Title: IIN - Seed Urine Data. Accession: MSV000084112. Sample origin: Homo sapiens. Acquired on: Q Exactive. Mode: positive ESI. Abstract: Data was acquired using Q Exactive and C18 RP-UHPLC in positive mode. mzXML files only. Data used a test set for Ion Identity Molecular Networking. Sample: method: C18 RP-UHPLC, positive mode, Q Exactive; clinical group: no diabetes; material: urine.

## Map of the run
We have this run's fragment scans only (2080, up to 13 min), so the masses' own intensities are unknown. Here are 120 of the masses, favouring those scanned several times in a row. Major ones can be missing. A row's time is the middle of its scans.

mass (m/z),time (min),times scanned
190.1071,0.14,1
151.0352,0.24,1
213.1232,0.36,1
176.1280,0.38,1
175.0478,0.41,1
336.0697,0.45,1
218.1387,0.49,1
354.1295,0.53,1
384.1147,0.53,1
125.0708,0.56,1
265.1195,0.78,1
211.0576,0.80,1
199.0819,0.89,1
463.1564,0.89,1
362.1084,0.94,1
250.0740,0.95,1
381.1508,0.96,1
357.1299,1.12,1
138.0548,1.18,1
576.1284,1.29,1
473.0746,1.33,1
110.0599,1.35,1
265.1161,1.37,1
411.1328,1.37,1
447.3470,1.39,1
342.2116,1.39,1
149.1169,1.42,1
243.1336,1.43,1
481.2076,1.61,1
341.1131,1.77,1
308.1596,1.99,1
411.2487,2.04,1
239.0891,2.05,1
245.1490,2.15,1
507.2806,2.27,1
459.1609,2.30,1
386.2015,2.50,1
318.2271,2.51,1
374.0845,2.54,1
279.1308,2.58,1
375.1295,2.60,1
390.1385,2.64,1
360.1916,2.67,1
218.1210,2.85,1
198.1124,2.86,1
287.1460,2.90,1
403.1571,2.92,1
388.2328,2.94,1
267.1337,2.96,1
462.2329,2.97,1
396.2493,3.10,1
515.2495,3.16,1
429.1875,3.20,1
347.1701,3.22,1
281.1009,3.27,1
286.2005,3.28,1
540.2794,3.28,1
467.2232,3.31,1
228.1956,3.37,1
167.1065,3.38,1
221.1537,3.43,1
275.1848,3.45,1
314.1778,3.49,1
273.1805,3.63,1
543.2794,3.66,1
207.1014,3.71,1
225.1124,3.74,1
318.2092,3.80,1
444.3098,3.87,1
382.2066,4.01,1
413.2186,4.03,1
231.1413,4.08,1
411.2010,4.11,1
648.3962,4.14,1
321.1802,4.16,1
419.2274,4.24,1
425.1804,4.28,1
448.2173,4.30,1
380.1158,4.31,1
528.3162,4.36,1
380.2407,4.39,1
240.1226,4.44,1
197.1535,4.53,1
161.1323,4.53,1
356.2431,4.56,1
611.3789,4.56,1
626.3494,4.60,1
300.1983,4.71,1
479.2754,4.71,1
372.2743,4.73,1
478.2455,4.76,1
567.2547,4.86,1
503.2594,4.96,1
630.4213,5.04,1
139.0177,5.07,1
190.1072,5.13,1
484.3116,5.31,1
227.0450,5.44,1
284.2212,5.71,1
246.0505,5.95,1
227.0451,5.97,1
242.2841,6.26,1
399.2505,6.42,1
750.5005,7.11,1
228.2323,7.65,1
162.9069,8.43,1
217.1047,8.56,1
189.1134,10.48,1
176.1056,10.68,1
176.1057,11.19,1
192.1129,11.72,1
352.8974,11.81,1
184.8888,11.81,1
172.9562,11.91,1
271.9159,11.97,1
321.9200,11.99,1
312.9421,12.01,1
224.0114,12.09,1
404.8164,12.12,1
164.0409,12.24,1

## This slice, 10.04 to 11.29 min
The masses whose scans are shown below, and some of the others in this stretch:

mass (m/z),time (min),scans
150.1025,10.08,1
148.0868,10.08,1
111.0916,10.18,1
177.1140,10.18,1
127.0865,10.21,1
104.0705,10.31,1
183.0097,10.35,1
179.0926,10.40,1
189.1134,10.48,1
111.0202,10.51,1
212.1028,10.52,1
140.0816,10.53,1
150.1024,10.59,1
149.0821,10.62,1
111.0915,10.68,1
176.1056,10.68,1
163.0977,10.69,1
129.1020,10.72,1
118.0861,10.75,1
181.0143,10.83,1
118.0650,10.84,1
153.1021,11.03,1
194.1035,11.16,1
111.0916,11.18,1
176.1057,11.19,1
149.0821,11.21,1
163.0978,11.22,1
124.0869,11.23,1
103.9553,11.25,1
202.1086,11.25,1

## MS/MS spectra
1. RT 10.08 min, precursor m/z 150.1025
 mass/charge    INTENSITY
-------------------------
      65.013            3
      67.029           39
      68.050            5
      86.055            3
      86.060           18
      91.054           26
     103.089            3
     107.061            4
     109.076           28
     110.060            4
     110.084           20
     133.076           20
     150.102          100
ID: Ion formula C8H12N3+; adduct and structure open.
Fragment ions:
  150.102: precursor
  133.076: C8H9N2+ loss of NH3
  109.076: C6H9N2+ loss of C2H3N
  107.061: C6H7N2+ loss of C2H5N
  91.054: C7H7+ loss of CH5N3
  68.050: C4H6N+ loss of C4H6N2
  67.029: C3H3N2+ loss of C5H9N
  65.013: C3HN2+ loss of C5H11N

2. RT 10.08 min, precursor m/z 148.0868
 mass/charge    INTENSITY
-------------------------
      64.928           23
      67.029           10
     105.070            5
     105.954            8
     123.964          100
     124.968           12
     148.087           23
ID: Tentative composition C8H10N3+. Some main peaks are unassigned, so the spectrum may be mixed.

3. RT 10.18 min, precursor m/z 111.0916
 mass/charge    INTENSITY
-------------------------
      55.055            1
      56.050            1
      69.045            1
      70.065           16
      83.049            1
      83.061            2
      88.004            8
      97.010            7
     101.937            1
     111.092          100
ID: Ion formula C6H11N2+; adduct and structure open.
Fragment ions:
  111.092: precursor
  83.061: C4H7N2+ loss of C2H4
  70.065: C4H8N+ loss of C2H3N
  69.045: C3H5N2+ loss of C3H6
  56.050: C3H6N+ loss of C3H5N
  55.055: C4H7+ loss of C2H4N2

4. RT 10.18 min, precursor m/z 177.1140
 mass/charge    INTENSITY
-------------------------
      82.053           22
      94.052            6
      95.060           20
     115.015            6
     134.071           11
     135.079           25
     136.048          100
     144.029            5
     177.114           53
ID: Tentative composition C9H13N4+.

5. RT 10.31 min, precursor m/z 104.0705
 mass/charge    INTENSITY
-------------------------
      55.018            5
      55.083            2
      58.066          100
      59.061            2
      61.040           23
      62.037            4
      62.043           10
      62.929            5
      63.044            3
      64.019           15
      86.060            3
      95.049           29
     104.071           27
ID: Ion C4H10NO2+, likely [M+H]+ of C4H9NO2; structure open. Class: Carboxylic acids and derivatives.
Fragment ions:
  104.071: precursor
  58.066: C3H8N+ loss of CH2O2
  55.018: C3H3O+
Structure candidates for C4H9NO2 [M+H]+, most likely first:
  2-aminobutyric acid, CCC(N)C(=O)O 0.43
  Dimethylglycine, CN(C)CC(=O)O 0.08
  other 0.49

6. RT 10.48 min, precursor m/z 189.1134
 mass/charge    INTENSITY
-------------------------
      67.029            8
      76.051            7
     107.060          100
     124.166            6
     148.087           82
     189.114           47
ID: Ion formula C10H13N4+; adduct and structure open.
Fragment ions:
  189.114: precursor
  148.087: C8H10N3+ loss of C2H3N
  107.060: C6H7N2+ loss of C4H6N2
  67.029: C3H3N2+ loss of C7H10N2

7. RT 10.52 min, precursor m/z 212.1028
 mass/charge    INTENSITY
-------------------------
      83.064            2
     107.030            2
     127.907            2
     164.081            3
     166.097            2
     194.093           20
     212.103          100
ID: Ion C9H14N3O3+, likely [M+H]+ of C9H13N3O3; structure open.
Fragment ions:
  212.103: precursor
  194.093: C9H12N3O2+ loss of H2O
  166.097: C8H12N3O+ loss of CH2O2
  164.081: C8H10N3O+ loss of CH4O2

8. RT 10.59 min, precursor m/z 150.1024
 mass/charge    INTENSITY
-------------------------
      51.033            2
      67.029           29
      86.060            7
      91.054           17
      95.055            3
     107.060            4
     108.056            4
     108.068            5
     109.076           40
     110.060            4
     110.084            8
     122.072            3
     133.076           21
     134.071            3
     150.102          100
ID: Ion formula C8H12N3+; adduct and structure open.
Fragment ions:
  150.102: precursor
  134.071: C7H8N3+ loss of CH4
  133.076: C8H9N2+ loss of NH3
  122.072: C6H8N3+ loss of C2H4
  109.076: C6H9N2+ loss of C2H3N
  108.068: C6H8N2+•
  108.056: C5H6N3+ loss of C3H6
  107.060: C6H7N2+ loss of C2H5N
  91.054: C7H7+ loss of CH5N3
  67.029: C3H3N2+ loss of C5H9N

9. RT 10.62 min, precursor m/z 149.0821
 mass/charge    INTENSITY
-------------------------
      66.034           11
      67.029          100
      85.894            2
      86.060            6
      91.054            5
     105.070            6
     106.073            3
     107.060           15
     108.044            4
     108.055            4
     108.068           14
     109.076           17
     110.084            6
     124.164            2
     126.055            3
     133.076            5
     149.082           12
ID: Ion formula C7H9N4+; adduct and structure open.
Fragment ions:
  149.082: precursor
  109.076: C6H9N2+ loss of CN2
  108.068: C6H8N2+•
  107.060: C6H7N2+ loss of CH2N2
  67.029: C3H3N2+ loss of C4H6N2
  66.034: C4H4N+ loss of C3H5N3

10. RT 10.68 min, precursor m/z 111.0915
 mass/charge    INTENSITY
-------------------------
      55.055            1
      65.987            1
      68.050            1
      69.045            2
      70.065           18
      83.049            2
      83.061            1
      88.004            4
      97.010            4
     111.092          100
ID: Ion formula C6H11N2+; adduct and structure open.
Fragment ions:
  111.092: precursor
  83.061: C4H7N2+ loss of C2H4
  70.065: C4H8N+ loss of C2H3N
  69.045: C3H5N2+ loss of C3H6
  68.050: C4H6N+ loss of C2H5N
  55.055: C4H7+ loss of C2H4N2

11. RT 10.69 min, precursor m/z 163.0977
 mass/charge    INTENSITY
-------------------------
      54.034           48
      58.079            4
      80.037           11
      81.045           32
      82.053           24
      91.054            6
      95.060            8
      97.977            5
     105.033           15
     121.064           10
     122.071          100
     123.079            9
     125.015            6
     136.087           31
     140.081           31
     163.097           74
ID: Ion formula C8H11N4+; adduct and structure open.
Fragment ions:
  163.097: precursor
  136.087: C7H10N3+ loss of HCN
  122.071: C6H8N3+ loss of C2H3N
  121.064: C6H7N3+•
  95.060: C5H7N2+ loss of C3H4N2
  81.045: C4H5N2+ loss of C4H6N2
  80.037: C4H4N2+•
  54.034: C3H4N+ loss of C5H7N3

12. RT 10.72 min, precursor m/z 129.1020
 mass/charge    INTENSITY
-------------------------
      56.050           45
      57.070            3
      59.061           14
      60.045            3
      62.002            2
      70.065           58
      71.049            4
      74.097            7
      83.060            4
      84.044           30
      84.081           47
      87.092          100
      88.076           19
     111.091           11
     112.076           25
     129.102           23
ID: Ion formula C6H13N2O+; adduct and structure open.
Fragment ions:
  129.102: precursor
  112.076: C6H10NO+ loss of NH3
  111.091: C6H11N2+ loss of H2O
  88.076: C4H10NO+ loss of C2H3N
  87.092: C4H11N2+ loss of C2H2O
  84.081: C5H10N+ loss of CH3NO
  84.044: C4H6NO+ loss of C2H7N
  74.097: C4H12N+ loss of C2HNO
  70.065: C4H8N+ loss of C2H5NO
  59.061: C2H7N2+ loss of C4H6O
  56.050: C3H6N+ loss of C3H7NO

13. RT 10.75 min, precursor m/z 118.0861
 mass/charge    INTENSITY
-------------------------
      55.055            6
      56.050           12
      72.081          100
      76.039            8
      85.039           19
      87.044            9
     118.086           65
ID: Ion formula C5H12NO2+; adduct and structure open.
Fragment ions:
  118.086: precursor
  87.044: C4H7O2+ loss of CH5N
  76.039: C2H6NO2+ loss of C3H6
  72.081: C4H10N+ loss of CH2O2
  56.050: C3H6N+ loss of C2H6O2
  55.055: C4H7+ loss of CH5NO2

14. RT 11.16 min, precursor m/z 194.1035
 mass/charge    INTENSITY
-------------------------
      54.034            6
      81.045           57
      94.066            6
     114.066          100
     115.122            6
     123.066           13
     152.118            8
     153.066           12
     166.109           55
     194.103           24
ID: Ion formula C8H12N5O+; adduct and structure open.
Fragment ions:
  194.103: precursor
  166.109: C7H12N5+ loss of CO
  123.066: C5H7N4+ loss of C3H5NO
  114.066: C4H8N3O+ loss of C4H4N2
  94.066: C6H8N+ loss of C2H4N4O
  81.045: C4H5N2+ loss of C4H7N3O
  54.034: C3H4N+ loss of C5H8N4O

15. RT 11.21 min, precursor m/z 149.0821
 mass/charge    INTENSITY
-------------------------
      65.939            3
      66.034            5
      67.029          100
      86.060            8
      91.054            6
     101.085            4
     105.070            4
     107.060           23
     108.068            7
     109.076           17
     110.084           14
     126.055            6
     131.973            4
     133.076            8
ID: Ion formula C7H9N4+; adduct and structure open.
Fragment ions:
  109.076: C6H9N2+ loss of CN2
  107.060: C6H7N2+ loss of CH2N2
  67.029: C3H3N2+ loss of C4H6N2
  66.034: C4H4N+ loss of C3H5N3
Structure candidates for C7H8N4 [M+H]+, most likely first:
  (2,6-dimethylpyrimidin-4-yl)cyanamide, Cc1cc(NC#N)nc(C)n1 0.19
  (4,6-Dimethylpyrimidin-2-yl)cyanamide, Cc1cc(C)nc(NC#N)n1 0.08
  5,7-dimethyl-[1,2,4]triazolo[1,5-a]pyrimidine, Cc1cc(C)n2ncnc2n1 0.07
  other 0.66

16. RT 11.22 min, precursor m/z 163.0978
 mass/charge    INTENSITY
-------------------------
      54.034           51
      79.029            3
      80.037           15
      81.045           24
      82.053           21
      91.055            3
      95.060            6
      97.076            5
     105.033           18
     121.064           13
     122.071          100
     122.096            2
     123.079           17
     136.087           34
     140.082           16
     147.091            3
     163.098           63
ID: Ion formula C8H11N4+; adduct and structure open.
Fragment ions:
  163.098: precursor
  136.087: C7H10N3+ loss of HCN
  123.079: C6H9N3+•
  122.071: C6H8N3+ loss of C2H3N
  121.064: C6H7N3+•
  97.076: C5H9N2+ loss of C3H2N2
  95.060: C5H7N2+ loss of C3H4N2
  81.045: C4H5N2+ loss of C4H6N2
  80.037: C4H4N2+•
  54.034: C3H4N+ loss of C5H7N3

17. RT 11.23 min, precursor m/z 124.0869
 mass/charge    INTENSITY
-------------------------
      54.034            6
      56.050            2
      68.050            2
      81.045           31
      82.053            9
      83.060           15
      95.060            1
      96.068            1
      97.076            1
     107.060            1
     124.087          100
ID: Ion formula C6H10N3+; adduct and structure open.
Fragment ions:
  124.087: precursor
  107.060: C6H7N2+ loss of NH3
  95.060: C5H7N2+ loss of CH3N
  83.060: C4H7N2+ loss of C2H3N
  81.045: C4H5N2+ loss of C2H5N
  68.050: C4H6N+ loss of C2H4N2
  56.050: C3H6N+ loss of C3H4N2
  54.034: C3H4N+ loss of C3H6N2

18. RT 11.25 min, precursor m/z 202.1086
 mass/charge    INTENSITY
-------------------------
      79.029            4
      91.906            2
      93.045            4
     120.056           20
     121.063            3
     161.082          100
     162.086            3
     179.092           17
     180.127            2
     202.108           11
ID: Ion formula C10H12N5+; adduct and structure open.
Fragment ions:
  202.108: precursor
  161.082: C8H9N4+ loss of C2H3N
  120.056: C6H6N3+ loss of C4H6N2
  93.045: C5H5N2+ loss of C5H7N3
  79.029: C4H3N2+ loss of C6H9N3

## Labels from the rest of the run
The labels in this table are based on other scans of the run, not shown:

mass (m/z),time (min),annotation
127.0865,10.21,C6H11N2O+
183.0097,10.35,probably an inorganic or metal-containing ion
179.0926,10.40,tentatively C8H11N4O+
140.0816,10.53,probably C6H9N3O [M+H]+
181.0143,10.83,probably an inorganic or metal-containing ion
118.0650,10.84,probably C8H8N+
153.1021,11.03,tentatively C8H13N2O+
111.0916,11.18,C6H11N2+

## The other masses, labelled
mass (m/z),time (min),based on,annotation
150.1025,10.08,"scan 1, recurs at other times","C8H12N3+ (perhaps background, or a peak's tail)"
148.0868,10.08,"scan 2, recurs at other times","tentatively C8H10N3+ (the spectrum may be mixed) (perhaps background, or a peak's tail)"
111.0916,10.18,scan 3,C6H11N2+
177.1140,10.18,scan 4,tentatively C9H13N4+
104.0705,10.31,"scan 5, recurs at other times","probably C4H9NO2 [M+H]+ (perhaps background, or a peak's tail)"
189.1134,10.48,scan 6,C10H13N4+
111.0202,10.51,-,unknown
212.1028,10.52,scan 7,probably C9H13N3O3 [M+H]+
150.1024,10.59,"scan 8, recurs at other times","C8H12N3+ (perhaps background, or a peak's tail)"
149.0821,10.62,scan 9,C7H9N4+
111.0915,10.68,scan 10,C6H11N2+
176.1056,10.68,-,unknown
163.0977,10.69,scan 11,C8H11N4+
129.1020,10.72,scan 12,C6H13N2O+
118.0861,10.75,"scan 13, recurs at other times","C5H12NO2+ (perhaps background, or a peak's tail)"
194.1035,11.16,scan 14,C8H12N5O+
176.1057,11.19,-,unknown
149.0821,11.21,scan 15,C7H9N4+
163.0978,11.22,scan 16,C8H11N4+
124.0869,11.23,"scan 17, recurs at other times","C6H10N3+ (perhaps background, or a peak's tail)"
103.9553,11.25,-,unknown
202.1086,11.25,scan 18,C10H12N5+